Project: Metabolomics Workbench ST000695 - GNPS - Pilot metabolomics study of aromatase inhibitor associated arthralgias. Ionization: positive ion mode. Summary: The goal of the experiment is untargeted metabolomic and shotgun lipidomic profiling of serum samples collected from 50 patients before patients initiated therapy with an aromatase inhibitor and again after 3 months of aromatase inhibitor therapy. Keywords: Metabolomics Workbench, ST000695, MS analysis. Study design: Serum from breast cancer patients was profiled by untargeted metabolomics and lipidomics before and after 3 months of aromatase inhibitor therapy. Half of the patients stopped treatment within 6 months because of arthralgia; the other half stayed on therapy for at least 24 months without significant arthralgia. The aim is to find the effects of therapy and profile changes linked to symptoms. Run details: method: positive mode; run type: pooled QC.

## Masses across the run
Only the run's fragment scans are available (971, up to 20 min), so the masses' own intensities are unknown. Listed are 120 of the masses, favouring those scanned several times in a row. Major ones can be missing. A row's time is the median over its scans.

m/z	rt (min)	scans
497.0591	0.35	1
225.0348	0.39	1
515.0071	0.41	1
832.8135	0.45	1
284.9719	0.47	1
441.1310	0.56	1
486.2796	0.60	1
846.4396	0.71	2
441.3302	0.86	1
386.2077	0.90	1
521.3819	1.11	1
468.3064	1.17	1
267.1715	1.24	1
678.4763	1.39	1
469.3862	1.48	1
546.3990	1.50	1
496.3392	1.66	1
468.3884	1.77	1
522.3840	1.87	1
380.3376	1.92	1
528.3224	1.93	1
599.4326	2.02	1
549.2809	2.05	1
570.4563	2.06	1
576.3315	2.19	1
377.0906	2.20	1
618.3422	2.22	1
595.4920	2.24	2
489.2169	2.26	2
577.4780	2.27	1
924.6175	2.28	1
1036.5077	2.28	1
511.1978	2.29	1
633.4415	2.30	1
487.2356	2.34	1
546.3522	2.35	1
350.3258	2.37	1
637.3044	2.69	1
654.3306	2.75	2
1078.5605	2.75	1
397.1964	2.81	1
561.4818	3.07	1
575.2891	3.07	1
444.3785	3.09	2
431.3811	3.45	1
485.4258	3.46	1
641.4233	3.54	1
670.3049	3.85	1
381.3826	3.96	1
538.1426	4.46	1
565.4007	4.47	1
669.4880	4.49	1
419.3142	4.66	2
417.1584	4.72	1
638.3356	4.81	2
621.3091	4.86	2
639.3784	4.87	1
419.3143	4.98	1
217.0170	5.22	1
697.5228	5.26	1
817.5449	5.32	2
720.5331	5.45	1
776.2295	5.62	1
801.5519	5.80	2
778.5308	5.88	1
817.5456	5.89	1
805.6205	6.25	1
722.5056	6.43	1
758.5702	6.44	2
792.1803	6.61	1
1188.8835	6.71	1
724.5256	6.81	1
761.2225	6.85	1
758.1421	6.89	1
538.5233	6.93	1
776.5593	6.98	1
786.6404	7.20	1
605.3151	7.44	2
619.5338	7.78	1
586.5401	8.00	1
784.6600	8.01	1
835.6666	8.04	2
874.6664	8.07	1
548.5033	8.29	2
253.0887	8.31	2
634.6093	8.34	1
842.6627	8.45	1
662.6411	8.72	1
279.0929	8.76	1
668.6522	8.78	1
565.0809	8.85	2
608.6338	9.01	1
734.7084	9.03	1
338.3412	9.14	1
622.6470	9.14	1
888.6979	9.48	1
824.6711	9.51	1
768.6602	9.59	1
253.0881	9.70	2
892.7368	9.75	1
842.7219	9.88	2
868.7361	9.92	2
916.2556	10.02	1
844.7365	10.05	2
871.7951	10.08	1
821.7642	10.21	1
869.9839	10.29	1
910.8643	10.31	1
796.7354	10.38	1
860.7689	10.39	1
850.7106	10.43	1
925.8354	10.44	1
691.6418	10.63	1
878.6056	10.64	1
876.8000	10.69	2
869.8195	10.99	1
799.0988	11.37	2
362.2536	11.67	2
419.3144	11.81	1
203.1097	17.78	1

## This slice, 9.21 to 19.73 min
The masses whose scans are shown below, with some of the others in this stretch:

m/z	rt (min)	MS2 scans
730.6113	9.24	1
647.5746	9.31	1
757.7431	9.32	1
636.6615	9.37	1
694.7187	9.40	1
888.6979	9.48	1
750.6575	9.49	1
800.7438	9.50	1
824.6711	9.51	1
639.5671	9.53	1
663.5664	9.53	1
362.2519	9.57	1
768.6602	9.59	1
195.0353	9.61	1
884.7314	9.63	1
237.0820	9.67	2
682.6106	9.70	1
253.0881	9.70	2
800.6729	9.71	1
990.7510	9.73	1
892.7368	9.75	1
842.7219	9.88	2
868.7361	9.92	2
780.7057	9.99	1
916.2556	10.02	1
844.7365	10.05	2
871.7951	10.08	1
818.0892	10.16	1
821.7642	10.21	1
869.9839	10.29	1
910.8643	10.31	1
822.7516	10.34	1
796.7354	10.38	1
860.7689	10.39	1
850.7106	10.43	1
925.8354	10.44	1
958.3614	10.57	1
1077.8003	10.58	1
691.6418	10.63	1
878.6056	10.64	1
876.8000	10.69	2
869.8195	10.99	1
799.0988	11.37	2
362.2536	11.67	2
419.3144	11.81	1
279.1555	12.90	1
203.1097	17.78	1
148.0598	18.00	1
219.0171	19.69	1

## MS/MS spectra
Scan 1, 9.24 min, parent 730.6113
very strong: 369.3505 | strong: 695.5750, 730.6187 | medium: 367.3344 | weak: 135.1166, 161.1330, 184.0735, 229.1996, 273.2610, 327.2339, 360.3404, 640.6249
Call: Probably CE 22:6;O, C49H76O3, as [M+NH4]+.
Assigned peaks: m/z 730.6187 precursor; m/z 695.5750 C49H75O2+ (H2O + NH3 lost); m/z 369.3505 C27H45+

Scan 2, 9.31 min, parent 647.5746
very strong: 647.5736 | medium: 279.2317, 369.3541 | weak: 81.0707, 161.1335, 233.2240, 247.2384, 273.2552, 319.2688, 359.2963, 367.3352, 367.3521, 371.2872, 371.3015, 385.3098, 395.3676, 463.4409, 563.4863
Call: Probably CE 18:3, C45H74O2, as [M+H]+.
Assigned peaks: m/z 647.5736 precursor; m/z 563.4863 C39H63O2+ (C6H12 lost); m/z 395.3676 C29H47+; m/z 385.3098 C26H41O2+; m/z 369.3541 C27H45+; m/z 367.3352 C27H43+; m/z 359.2963 C24H39O2+; m/z 279.2317 C18H31O2+; m/z 161.1335 C12H17+; m/z 81.0707 C6H9+

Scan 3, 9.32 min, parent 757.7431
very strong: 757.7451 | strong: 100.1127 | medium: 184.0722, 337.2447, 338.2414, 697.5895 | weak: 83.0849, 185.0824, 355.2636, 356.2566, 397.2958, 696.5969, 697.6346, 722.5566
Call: Low-mass fragments fit 100.1127 C6H14N+, 83.0849 C6H11+.

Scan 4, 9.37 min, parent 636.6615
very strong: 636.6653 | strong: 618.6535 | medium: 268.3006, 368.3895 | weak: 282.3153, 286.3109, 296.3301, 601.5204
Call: [M+H]+ of C42H85NO2; a weak lead is N-[(2S,3R)-3-hydroxyoctadecan-2-yl]tetracosanamide, CCCCCCCCCCCCCCCCCCCCCCCC(=O)NC(C)C(O)CCCCCCCCCCCCCCC or something close to it.
Assigned peaks: m/z 636.6653 precursor; m/z 618.6535 C42H84NO+ (H2O lost); m/z 368.3895 C24H50NO+; m/z 286.3109 C18H40NO+; m/z 268.3006 C18H38N+

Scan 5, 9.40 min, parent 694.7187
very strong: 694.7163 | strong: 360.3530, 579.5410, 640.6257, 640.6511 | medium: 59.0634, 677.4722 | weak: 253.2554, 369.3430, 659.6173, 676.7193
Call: Likely inorganic or metal-containing ion.

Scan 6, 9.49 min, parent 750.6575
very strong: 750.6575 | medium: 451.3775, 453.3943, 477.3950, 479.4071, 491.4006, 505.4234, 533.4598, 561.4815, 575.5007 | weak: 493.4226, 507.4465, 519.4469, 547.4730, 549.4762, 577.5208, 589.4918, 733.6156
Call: Ion formula probably C46H88NO6+. A better scan would help confirm this.
Assigned peaks: m/z 750.6575 precursor; m/z 577.5208 C37H69O4+ (C9H19NO2 lost); m/z 549.4762 C34H63NO4+•; m/z 547.4730 C35H63O4+; m/z 533.4598 C34H61O4+; m/z 505.4234 C32H57O4+; m/z 477.3950 C30H53O4+; m/z 453.3943 C28H53O4+; m/z 451.3775 C28H51O4+

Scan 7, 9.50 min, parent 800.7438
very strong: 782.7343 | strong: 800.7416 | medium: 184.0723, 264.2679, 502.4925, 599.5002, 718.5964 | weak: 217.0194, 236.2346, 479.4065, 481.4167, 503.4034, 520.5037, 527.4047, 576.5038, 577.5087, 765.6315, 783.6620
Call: Ion formula probably C52H98NO4+. A better scan would help confirm this.

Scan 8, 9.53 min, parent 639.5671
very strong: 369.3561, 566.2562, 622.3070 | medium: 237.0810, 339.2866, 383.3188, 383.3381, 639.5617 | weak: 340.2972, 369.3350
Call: Ion formula probably C43H75O3+. A better scan would help confirm this. Much of the strong signal is not assigned to this ion.

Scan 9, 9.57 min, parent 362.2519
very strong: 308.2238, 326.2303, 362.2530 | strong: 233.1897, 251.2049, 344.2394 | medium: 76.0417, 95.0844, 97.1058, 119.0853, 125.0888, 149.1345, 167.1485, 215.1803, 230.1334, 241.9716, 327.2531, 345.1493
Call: Ion formula probably C18H36NO6+. A better scan would help confirm this.

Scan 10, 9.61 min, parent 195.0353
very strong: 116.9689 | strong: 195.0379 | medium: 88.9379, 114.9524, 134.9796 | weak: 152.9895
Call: Likely inorganic or metal-containing ion.

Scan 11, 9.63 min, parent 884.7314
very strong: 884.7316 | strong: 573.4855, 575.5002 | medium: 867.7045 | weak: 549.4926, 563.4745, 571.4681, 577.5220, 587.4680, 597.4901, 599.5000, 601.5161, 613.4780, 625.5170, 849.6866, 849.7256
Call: The ion is C55H98NO7+.
Assigned peaks: m/z 884.7316 precursor; m/z 867.7045 C55H95O7+ (NH3 lost); m/z 625.5170 C41H69O4+; m/z 597.4901 C39H65O4+; m/z 587.4680 C37H63O5+; m/z 577.5220 C37H69O4+; m/z 573.4855 C37H65O4+

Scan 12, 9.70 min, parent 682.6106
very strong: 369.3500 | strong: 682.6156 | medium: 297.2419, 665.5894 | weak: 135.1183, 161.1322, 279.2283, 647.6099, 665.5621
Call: Ion formula probably C45H80NO3+. This ion alone may not settle the call.

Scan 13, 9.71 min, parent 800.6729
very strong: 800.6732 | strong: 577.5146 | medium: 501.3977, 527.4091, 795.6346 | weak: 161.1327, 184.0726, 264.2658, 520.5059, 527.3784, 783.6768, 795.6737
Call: Ion formula probably C48H91NNaO6+. This ion alone may not settle the call.
Assigned peaks: m/z 800.6732 precursor; m/z 577.5146 C35H70NaO4+; m/z 527.4091 C32H56NaO4+; m/z 520.5059 C32H67NNaO2+; m/z 161.1327 C12H17+

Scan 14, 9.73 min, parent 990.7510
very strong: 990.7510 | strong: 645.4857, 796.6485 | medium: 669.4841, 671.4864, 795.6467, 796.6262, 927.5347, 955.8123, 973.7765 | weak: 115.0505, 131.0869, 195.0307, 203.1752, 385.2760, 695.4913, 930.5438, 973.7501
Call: Ion formula probably C65H100NO6+.
Assigned peaks: m/z 990.7510 precursor; m/z 796.6485 C50H86NO6+ (C15H14 lost); m/z 796.6262 C53H82NO4+ (C12H18O2 lost); m/z 671.4864 C48H63O2+; m/z 645.4857 C43H65O4+; m/z 385.2760 C25H37O3+

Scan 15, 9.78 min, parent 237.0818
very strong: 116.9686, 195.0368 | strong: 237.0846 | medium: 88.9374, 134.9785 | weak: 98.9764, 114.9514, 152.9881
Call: Likely inorganic or metal-containing ion.

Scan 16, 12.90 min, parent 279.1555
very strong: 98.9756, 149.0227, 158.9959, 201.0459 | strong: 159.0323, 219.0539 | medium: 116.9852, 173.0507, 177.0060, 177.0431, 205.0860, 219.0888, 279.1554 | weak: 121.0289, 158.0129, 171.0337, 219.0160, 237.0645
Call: Likely calcium adduct ion: CaC10H27N2O4+.

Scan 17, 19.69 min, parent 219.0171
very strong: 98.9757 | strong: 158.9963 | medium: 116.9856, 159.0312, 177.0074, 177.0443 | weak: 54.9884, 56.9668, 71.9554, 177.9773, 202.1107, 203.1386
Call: Likely metal adduct ion.

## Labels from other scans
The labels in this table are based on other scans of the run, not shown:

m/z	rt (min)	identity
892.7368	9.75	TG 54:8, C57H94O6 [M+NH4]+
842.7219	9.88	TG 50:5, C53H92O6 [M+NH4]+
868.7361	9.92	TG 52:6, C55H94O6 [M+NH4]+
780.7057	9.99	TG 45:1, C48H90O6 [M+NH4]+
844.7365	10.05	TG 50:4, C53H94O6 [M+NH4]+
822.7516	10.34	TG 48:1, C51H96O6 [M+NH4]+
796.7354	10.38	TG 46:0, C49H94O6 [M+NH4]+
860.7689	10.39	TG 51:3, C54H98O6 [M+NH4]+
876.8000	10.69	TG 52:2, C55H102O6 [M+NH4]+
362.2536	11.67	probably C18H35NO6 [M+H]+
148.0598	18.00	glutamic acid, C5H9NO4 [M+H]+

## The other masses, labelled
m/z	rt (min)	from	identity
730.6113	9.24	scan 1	likely CE 22:6;O, C49H76O3 [M+NH4]+
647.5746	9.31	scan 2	likely CE 18:3, C45H74O2 [M+H]+
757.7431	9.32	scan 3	unlabelled
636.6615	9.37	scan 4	tentatively N-[(2S,3R)-3-hydroxyoctadecan-2-yl]tetracosanamide or an isomer, C42H85NO2 [M+H]+
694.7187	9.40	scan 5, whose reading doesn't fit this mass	unlabelled
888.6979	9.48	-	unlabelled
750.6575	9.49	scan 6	tentatively C46H88NO6+
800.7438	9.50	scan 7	tentatively C52H98NO4+
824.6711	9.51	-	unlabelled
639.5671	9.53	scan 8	tentatively C43H75O3+ (the spectrum may be mixed)
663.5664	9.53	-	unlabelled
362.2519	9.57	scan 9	tentatively C18H36NO6+
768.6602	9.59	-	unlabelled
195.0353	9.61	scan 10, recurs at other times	probably an inorganic or metal-containing ion (perhaps background, or a peak's tail)
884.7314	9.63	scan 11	C55H98NO7+
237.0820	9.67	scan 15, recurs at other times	probably an inorganic or metal-containing ion (perhaps background, or a peak's tail)
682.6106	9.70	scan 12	tentatively C45H80NO3+
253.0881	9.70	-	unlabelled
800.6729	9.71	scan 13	tentatively C48H91NNaO6+
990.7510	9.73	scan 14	tentatively C65H100NO6+
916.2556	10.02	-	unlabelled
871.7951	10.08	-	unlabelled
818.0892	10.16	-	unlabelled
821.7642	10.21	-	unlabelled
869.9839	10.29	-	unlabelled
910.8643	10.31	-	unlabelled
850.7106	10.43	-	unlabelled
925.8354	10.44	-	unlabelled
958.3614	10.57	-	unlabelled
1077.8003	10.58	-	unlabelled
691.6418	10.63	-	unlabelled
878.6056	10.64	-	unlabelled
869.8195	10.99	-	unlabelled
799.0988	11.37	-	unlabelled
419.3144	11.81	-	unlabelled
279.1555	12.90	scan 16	probably a calcium adduct ion
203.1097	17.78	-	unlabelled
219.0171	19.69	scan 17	probably a metal adduct ion